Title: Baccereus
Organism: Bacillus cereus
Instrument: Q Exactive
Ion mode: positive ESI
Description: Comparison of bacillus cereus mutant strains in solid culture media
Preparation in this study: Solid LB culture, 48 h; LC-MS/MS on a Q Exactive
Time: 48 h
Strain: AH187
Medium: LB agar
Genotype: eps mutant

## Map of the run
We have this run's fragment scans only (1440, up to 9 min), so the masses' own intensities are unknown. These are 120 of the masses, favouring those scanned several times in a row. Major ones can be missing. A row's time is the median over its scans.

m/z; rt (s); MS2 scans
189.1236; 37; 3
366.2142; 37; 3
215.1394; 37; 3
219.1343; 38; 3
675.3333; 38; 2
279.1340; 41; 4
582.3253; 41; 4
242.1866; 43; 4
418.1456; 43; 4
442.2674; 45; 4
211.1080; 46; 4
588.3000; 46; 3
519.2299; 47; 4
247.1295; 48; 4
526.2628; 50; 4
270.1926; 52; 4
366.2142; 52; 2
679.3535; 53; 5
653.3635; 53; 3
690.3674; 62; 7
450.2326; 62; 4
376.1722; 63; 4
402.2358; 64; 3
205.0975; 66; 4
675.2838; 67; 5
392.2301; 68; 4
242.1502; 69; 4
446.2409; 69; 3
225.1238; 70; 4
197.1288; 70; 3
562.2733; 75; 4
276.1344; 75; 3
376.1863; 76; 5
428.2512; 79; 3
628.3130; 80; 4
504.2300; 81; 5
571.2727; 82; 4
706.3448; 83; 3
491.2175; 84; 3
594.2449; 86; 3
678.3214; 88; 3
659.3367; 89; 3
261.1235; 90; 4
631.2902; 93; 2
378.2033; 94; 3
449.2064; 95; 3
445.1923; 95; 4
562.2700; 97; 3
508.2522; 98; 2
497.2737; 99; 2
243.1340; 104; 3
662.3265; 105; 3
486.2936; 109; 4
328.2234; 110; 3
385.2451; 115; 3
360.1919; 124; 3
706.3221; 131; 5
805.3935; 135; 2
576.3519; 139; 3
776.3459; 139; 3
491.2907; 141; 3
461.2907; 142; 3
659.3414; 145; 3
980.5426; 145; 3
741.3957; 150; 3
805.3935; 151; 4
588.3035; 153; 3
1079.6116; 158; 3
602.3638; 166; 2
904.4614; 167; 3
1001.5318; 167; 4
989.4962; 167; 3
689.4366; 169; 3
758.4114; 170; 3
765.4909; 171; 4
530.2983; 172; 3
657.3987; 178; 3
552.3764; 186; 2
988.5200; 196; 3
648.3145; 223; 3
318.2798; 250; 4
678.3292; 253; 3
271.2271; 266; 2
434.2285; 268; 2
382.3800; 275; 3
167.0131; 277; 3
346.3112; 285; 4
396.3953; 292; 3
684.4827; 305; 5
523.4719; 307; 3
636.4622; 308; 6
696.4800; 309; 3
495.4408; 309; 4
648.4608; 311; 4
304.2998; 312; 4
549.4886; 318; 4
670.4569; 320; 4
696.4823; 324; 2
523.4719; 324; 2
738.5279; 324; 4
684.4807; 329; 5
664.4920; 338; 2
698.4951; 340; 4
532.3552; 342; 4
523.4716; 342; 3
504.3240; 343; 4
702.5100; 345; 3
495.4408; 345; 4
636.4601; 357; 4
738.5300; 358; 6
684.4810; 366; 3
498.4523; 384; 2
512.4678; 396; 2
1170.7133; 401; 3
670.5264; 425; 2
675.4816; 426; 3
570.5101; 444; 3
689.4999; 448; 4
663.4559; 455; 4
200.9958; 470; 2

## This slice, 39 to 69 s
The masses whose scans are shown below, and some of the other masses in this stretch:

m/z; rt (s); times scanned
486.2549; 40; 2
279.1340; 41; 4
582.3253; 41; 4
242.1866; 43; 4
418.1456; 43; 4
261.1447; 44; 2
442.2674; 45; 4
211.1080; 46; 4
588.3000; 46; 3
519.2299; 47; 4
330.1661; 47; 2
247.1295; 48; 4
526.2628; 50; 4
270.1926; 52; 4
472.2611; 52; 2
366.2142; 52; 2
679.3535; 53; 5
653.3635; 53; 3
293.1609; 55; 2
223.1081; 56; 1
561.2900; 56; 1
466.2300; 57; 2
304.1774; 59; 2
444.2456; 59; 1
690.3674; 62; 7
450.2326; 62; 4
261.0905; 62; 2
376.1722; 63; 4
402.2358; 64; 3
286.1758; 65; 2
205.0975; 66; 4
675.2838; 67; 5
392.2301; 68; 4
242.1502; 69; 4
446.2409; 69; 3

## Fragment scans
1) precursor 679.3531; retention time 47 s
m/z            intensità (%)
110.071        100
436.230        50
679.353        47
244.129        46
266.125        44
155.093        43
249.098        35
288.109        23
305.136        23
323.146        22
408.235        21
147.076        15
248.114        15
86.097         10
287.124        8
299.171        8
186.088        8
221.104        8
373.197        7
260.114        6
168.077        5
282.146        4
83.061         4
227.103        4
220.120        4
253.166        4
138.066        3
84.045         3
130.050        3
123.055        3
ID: Likely formula C29H46N10O9 ([M+H]+, ion C29H47N10O9+). (p = 1.00). Class: Polypeptides.
Chance of each structure for C29H46N10O9 [M+H]+:
- CC(C)CC(NC(=O)CNC(=O)C(CCC(N)=O)NC(=O)C(N)Cc1cnc[nH]1)C(=O)N1CCCC1C(=O)NC(CCC(N)=O)C(=O)O (0.42)
- CCC(C)C(NC(=O)CNC(=O)C(CCC(N)=O)NC(=O)C(N)Cc1cnc[nH]1)C(=O)N1CCCC1C(=O)NC(CCC(N)=O)C(=O)O (in silico) (0.05)
- other (0.53)
Peak assignments:
- 83.061 = C4H7N2+
- 86.097 = C5H12N+
- 110.071 = C5H8N3+
- 147.076 = C5H11N2O3+
- 155.093 = C6H11N4O+
- 168.077 = C7H10N3O2+
- 186.088 = C7H12N3O3+
- 221.104 = C10H13N4O2+
- 244.129 = C10H18N3O4+
- 248.114 = C11H14N5O2+
- 249.098 = C11H13N4O3+
- 266.125 = C11H16N5O3+
- 323.146 = C13H19N6O4+
- 679.353 = C29H47N10O9+ (precursor)

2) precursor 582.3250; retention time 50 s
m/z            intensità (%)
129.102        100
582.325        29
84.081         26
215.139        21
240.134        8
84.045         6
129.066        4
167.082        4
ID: The ion is C26H44N7O8+. (p = 0.93).
Peak assignments:
- 84.045 = C4H6NO+
- 84.081 = C5H10N+
- 129.066 = C5H9N2O2+
- 129.102 = C6H13N2O+
- 215.139 = C10H19N2O3+
- 240.134 = C11H18N3O3+
- 582.325 = C26H44N7O8+ (precursor)

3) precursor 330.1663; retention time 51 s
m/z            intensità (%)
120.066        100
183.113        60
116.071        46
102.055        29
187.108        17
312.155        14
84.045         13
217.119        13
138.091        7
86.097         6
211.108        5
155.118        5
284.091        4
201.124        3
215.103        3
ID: Likely formula C14H23N3O6 ([M+H]+, ion C14H24N3O6+). (p = 0.97).
Peak assignments:
- 84.045 = C4H6NO+
- 86.097 = C5H12N+
- 102.055 = C4H8NO2+
- 116.071 = C5H10NO2+
- 120.066 = C4H10NO3+
- 138.091 = C8H12NO+
- 155.118 = C8H15N2O+
- 183.113 = C9H15N2O2+
- 187.108 = C8H15N2O3+
- 211.108 = C10H15N2O3+
- 217.119 = C9H17N2O4+
- 312.155 = C14H22N3O5+

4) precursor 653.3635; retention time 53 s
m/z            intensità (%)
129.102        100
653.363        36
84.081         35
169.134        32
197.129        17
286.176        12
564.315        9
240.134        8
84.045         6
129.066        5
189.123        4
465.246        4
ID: Likely formula C29H48N8O9 ([M+H]+, ion C29H49N8O9+). (p = 0.99).
Chance of each structure for C29H48N8O9 [M+H]+:
- CC(NC(=O)C(NC(=O)C1CCCN1C(=O)C(CCCCN)NC(=O)C(CCC(N)=O)NC(=O)C1CCC(=O)N1)C(C)C)C(=O)O (in silico) (0.10)
- other (0.90)
Peak assignments:
- 84.045 = C4H6NO+
- 84.081 = C5H10N+
- 129.066 = C5H9N2O2+
- 129.102 = C6H13N2O+
- 169.134 = C9H17N2O+
- 197.129 = C10H17N2O2+
- 240.134 = C11H18N3O3+
- 286.176 = C13H24N3O4+
- 564.315 = C26H42N7O7+
- 653.363 = C29H49N8O9+ (precursor)

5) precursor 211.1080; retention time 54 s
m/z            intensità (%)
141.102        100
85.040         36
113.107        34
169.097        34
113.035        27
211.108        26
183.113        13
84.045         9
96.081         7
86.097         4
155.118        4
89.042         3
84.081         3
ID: The ion is C10H15N2O3+. (p = 0.94). Class: Carboxylic acids and derivatives.
Peak assignments:
- 84.045 = C4H6NO+
- 85.040 = C3H5N2O+
- 86.097 = C5H12N+
- 96.081 = C6H10N+
- 113.035 = C4H5N2O2+
- 113.107 = C6H13N2+
- 141.102 = C7H13N2O+
- 169.097 = C8H13N2O2+
- 183.113 = C9H15N2O2+
- 211.108 = C10H15N2O3+ (precursor)

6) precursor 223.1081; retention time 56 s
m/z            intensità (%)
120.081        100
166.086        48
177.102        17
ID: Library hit: Glycyl-L-phenylalanine; C11H14N2O3; [M+H]+; C(c1ccccc1)C(NC(=O)CN)C(=O)O.
Peak assignments:
- 120.081 = C8H10N+ phenylalanine immonium
- 166.086 = C9H12NO2+
- 177.102 = C10H13N2O+

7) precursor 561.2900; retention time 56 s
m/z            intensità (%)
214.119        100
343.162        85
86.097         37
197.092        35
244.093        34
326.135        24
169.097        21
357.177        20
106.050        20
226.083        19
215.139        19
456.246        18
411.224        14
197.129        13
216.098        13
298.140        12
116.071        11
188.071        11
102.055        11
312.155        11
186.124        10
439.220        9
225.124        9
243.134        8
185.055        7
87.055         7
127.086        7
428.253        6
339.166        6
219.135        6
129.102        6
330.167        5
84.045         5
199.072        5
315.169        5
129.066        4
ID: Likely formula C23H40N6O10 ([M+H]+, ion C23H41N6O10+). (p = 0.98).
Chance of each structure for C23H40N6O10 [M+H]+:
- CCC(C)C(NC(=O)C(CCC(=O)O)NC(=O)C(CC(N)=O)NC(=O)C(N)C(C)C)C(=O)NC(CO)C(=O)O (in silico) (0.15)
- other (0.85)
Peak assignments:
- 84.045 = C4H6NO+
- 86.097 = C5H12N+
- 87.055 = C3H7N2O+
- 102.055 = C4H8NO2+
- 106.050 = C3H8NO3+
- 116.071 = C5H10NO2+
- 127.086 = C6H11N2O+
- 129.066 = C5H9N2O2+
- 129.102 = C6H13N2O+
- 169.097 = C8H13N2O2+
- 185.055 = C7H9N2O4+
- 186.124 = C8H16N3O2+
- 188.071 = C11H10NO2+
- 197.092 = C9H13N2O3+
- 197.129 = C10H17N2O2+
- 199.072 = C8H11N2O4+
- 214.119 = C9H16N3O3+
- 215.139 = C10H19N2O3+
- 216.098 = C8H14N3O4+
- 225.124 = C11H17N2O3+
- 226.083 = C9H12N3O4+
- 243.134 = C11H19N2O4+
- 244.093 = C9H14N3O5+
- 298.140 = C13H20N3O5+
- 312.155 = C14H22N3O5+
- 326.135 = C14H20N3O6+
- 343.162 = C14H23N4O6+
- 439.220 = C20H31N4O7+
- 456.246 = C20H34N5O7+

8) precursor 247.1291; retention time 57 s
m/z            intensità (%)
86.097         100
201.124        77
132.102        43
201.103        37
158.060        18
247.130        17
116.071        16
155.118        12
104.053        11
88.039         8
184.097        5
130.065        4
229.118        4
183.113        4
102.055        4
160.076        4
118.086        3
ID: Likely formula C10H18N2O5 ([M+H]+, ion C10H19N2O5+). (p = 0.94).
Chance of each structure for C10H18N2O5 [M+H]+:
- beta-Aspartylleucine, CC(C)CC(NC(=O)CC(N)C(=O)O)C(=O)O (0.43)
- Asp-Ile, CCC(C)C(NC(=O)C(N)CC(=O)O)C(=O)O (0.03)
- other (0.54)
Peak assignments:
- 86.097 = C5H12N+
- 88.039 = C3H6NO2+
- 102.055 = C4H8NO2+
- 116.071 = C5H10NO2+
- 130.065 = C9H8N+
- 132.102 = C6H14NO2+
- 155.118 = C8H15N2O+
- 158.060 = C10H8NO+
- 183.113 = C9H15N2O2+
- 184.097 = C9H14NO3+
- 201.124 = C9H17N2O3+
- 229.118 = C10H17N2O4+
- 247.130 = C10H19N2O5+ (precursor)

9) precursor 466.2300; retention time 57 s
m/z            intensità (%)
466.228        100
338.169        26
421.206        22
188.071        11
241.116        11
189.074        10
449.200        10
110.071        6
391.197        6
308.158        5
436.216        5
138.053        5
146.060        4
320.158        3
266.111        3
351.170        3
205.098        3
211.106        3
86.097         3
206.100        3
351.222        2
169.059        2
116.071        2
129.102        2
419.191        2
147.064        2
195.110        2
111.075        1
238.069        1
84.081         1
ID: Likely formula C19H33N5O7 ([M+Na]+, ion C19H33N5NaO7+). (p = 0.99).
Peak assignments:
- 84.081 = C5H10N+
- 86.097 = C5H12N+
- 110.071 = C5H8N3+
- 116.071 = C5H10NO2+
- 129.102 = C6H13N2O+
- 138.053 = C5H9NNaO2+
- 146.060 = C9H8NO+
- 169.059 = C5H10N2NaO3+
- 188.071 = C11H10NO2+
- 195.110 = C8H16N2NaO2+
- 205.098 = C11H13N2O2+
- 211.106 = C8H16N2NaO3+
- 241.116 = C9H18N2NaO4+
- 266.111 = C10H17N3NaO4+
- 308.158 = C13H23N3NaO4+
- 320.158 = C14H23N3NaO4+
- 338.169 = C14H25N3NaO5+
- 391.197 = C17H28N4NaO5+
- 419.191 = C18H28N4NaO6+
- 421.206 = C18H30N4NaO6+
- 436.216 = C18H31N5NaO6+
- 449.200 = C19H30N4NaO7+
- 466.228 = C19H33N5NaO7+ (precursor)

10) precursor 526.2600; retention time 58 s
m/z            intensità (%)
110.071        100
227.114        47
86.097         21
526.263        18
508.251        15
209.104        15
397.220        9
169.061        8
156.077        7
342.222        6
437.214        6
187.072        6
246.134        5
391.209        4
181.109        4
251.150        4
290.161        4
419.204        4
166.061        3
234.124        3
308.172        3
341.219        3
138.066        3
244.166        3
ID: Likely formula C22H35N7O8 ([M+H]+, ion C22H36N7O8+). (p = 0.98).
Chance of each structure for C22H35N7O8 [M+H]+:
- CCC(C)C(NC(=O)CNC(=O)C(N)CCC(=O)O)C(=O)NC(Cc1cnc[nH]1)C(=O)NC(C)C(=O)O (in silico) (0.14)
- CC(C)CC(NC(=O)CNC(=O)C(N)CCC(=O)O)C(=O)NC(Cc1cnc[nH]1)C(=O)NC(C)C(=O)O (0.08)
- other (0.78)
Peak assignments:
- 86.097 = C5H12N+
- 110.071 = C5H8N3+
- 156.077 = C6H10N3O2+
- 169.061 = C7H9N2O3+
- 181.109 = C8H13N4O+
- 187.072 = C7H11N2O4+
- 209.104 = C9H13N4O2+
- 227.114 = C9H15N4O3+
- 246.134 = C11H20NO5+
- 397.220 = C17H29N6O5+
- 437.214 = C19H29N6O6+
- 508.251 = C22H34N7O7+
- 526.263 = C22H36N7O8+ (precursor)

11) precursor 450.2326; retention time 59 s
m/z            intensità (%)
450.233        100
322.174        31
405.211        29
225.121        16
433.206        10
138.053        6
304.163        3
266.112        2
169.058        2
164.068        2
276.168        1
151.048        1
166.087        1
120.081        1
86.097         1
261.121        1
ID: Likely formula C19H33N5O6 ([M+Na]+, ion C19H33N5NaO6+). (p = 0.99).
Chance of each structure for C19H33N5O6 [M+Na]+:
- CC(C)CC(NC(=O)C(C)N)C(=O)N1CCCC1C(=O)NC(CCC(N)=O)C(=O)O (in silico) (0.14)
- CCC(C)C(NC(=O)C(C)N)C(=O)N1CCCC1C(=O)NC(CCC(N)=O)C(=O)O (in silico) (0.05)
- other (0.81)
Peak assignments:
- 138.053 = C5H9NNaO2+
- 151.048 = C5H8N2NaO2+
- 164.068 = C7H11NNaO2+
- 166.087 = C9H12NO2+
- 169.058 = C5H10N2NaO3+
- 225.121 = C9H18N2NaO3+
- 266.112 = C10H17N3NaO4+
- 322.174 = C14H25N3NaO4+
- 405.211 = C18H30N4NaO5+
- 433.206 = C19H30N4NaO6+
- 450.233 = C19H33N5NaO6+ (precursor)

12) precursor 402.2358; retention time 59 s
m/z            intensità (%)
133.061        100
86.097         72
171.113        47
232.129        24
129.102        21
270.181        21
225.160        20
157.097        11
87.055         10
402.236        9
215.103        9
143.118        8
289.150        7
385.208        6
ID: Likely formula C17H31N5O6 ([M+H]+, ion C17H32N5O6+). (p = 0.98).
Chance of each structure for C17H31N5O6 [M+H]+:
- CCC(C)C(N)C(=O)NCC(=O)NC(C(=O)NC(CC(N)=O)C(=O)O)C(C)C (in silico) (0.07)
- CC(C)CC(N)C(=O)NCC(=O)NC(C(=O)NC(CC(N)=O)C(=O)O)C(C)C (in silico) (0.05)
- other (0.88)
Peak assignments:
- 86.097 = C5H12N+
- 87.055 = C3H7N2O+
- 129.102 = C6H13N2O+
- 133.061 = C4H9N2O3+
- 143.118 = C7H15N2O+
- 157.097 = C7H13N2O2+
- 171.113 = C8H15N2O2+
- 215.103 = C9H15N2O4+
- 225.160 = C12H21N2O2+
- 232.129 = C9H18N3O4+
- 270.181 = C13H24N3O3+
- 289.150 = C11H21N4O5+
- 385.208 = C17H29N4O6+
- 402.236 = C17H32N5O6+ (precursor)

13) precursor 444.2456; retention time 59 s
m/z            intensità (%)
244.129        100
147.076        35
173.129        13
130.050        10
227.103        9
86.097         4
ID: Likely formula C19H33N5O7 ([M+H]+, ion C19H34N5O7+). (p = 0.99).
Chance of each structure for C19H33N5O7 [M+H]+:
- CCC(C)C(NC(=O)C(N)CO)C(=O)N1CCCC1C(=O)NC(CCC(N)=O)C(=O)O (in silico) (0.13)
- CC(C)CC(NC(=O)C(N)CO)C(=O)N1CCCC1C(=O)NC(CCC(N)=O)C(=O)O (in silico) (0.06)
- other (0.81)
Peak assignments:
- 130.050 = C5H8NO3+
- 147.076 = C5H11N2O3+
- 173.129 = C8H17N2O2+
- 227.103 = C10H15N2O4+
- 244.129 = C10H18N3O4+

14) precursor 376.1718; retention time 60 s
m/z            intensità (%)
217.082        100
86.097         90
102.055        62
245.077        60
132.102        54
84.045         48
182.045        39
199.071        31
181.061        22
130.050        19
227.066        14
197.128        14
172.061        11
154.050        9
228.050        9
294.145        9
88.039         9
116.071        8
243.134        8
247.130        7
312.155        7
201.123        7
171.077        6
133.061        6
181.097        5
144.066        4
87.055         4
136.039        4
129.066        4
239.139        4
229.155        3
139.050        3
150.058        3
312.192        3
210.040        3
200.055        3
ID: Likely formula C15H25N3O8 ([M+H]+, ion C15H26N3O8+). (p = 0.97).
Peak assignments:
- 84.045 = C4H6NO+
- 86.097 = C5H12N+
- 87.055 = C3H7N2O+
- 88.039 = C3H6NO2+
- 102.055 = C4H8NO2+
- 116.071 = C5H10NO2+
- 130.050 = C5H8NO3+
- 132.102 = C6H14NO2+
- 133.061 = C4H9N2O3+
- 136.039 = C7H6NO2+
- 144.066 = C6H10NO3+
- 154.050 = C7H8NO3+
- 171.077 = C7H11N2O3+
- 172.061 = C7H10NO4+
- 181.061 = C8H9N2O3+
- 181.097 = C9H13N2O2+
- 182.045 = C8H8NO4+
- 197.128 = C10H17N2O2+
- 199.071 = C8H11N2O4+
- 201.123 = C9H17N2O3+
- 217.082 = C8H13N2O5+
- 227.066 = C9H11N2O5+
- 228.050 = C9H10NO6+
- 243.134 = C11H19N2O4+
- 245.077 = C9H13N2O6+
- 247.130 = C10H19N2O5+
- 294.145 = C14H20N3O4+
- 312.155 = C14H22N3O5+

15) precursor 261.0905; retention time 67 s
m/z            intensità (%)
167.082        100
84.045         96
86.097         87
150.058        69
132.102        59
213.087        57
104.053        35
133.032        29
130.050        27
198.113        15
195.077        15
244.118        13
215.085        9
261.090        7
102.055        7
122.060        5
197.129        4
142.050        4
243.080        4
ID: [M+H]+, C10H16N2O4S, O=C1CCC(C(=O)NC(CCSC)C(=O)O)N1, PyroGlu-Met [level 2].
Peak assignments:
- 84.045 = C4H6NO+
- 86.097 = C5H12N+
- 102.055 = C4H8NO2+
- 104.053 = C4H10NS+
- 122.060 = C7H8NO+
- 130.050 = C5H8NO3+
- 132.102 = C6H14NO2+
- 133.032 = C5H9O2S+
- 150.058 = C5H12NO2S+
- 167.082 = C8H11N2O2+
- 195.077 = C9H11N2O3+
- 198.113 = C10H16NO3+
- 213.087 = C9H13N2O4+
- 215.085 = C9H15N2O2S+
- 243.080 = C10H15N2O3S+
- 261.090 = C10H17N2O4S+ (precursor)

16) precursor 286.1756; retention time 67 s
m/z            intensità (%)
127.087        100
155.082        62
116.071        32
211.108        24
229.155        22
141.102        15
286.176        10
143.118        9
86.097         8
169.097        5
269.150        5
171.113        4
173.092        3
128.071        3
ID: Likely formula C13H23N3O4 ([M+H]+, ion C13H24N3O4+). (p = 1.00). Class: Polypeptides.
Chance of each structure for C13H23N3O4 [M+H]+:
- Gly-Pro-Ile, CCC(C)C(NC(=O)C1CCCN1C(=O)CN)C(=O)O (0.20)
- Gly-Pro-Leu, CC(C)CC(NC(=O)C1CCCN1C(=O)CN)C(=O)O (0.17)
- other (0.63)
Peak assignments:
- 86.097 = C5H12N+
- 116.071 = C5H10NO2+
- 127.087 = C6H11N2O+
- 141.102 = C7H13N2O+
- 143.118 = C7H15N2O+
- 155.082 = C7H11N2O2+
- 169.097 = C8H13N2O2+
- 211.108 = C10H15N2O3+
- 229.155 = C11H21N2O3+
- 269.150 = C13H21N2O4+
- 286.176 = C13H24N3O4+ (precursor)

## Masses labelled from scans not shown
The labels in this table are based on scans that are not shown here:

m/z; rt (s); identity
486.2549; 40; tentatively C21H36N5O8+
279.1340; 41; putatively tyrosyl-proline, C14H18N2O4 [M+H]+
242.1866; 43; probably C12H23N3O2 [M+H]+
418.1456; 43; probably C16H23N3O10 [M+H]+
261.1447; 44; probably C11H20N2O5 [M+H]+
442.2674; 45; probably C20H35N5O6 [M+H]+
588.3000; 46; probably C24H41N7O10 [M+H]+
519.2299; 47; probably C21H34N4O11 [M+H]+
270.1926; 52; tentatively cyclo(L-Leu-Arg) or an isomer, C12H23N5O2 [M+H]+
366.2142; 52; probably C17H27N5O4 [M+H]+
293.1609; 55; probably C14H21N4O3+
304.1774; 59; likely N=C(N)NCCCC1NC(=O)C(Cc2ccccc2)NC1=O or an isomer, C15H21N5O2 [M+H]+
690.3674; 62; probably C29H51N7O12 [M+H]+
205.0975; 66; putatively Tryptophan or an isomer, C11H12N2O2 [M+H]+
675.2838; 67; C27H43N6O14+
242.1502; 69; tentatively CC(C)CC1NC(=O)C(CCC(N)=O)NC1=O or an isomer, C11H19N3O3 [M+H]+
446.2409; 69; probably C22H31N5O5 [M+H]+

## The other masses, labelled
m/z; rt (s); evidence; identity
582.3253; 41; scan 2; C26H44N7O8+
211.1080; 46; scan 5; C10H15N2O3+
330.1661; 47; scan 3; probably C14H23N3O6 [M+H]+
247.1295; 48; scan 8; probably C10H18N2O5 [M+H]+
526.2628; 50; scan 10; probably C22H35N7O8 [M+H]+
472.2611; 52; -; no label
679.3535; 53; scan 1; probably C29H46N10O9 [M+H]+
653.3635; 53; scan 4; probably C29H48N8O9 [M+H]+
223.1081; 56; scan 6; putatively Glycyl-L-phenylalanine, C11H14N2O3 [M+H]+
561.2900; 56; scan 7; probably C23H40N6O10 [M+H]+
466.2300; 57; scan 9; probably C19H33N5O7 [M+Na]+
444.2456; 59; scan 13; probably C19H33N5O7 [M+H]+
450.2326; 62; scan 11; probably C19H33N5O6 [M+Na]+
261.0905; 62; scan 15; putatively PyroGlu-Met, C10H16N2O4S [M+H]+
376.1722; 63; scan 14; probably C15H25N3O8 [M+H]+
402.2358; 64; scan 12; probably C17H31N5O6 [M+H]+
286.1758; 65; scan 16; probably C13H23N3O4 [M+H]+
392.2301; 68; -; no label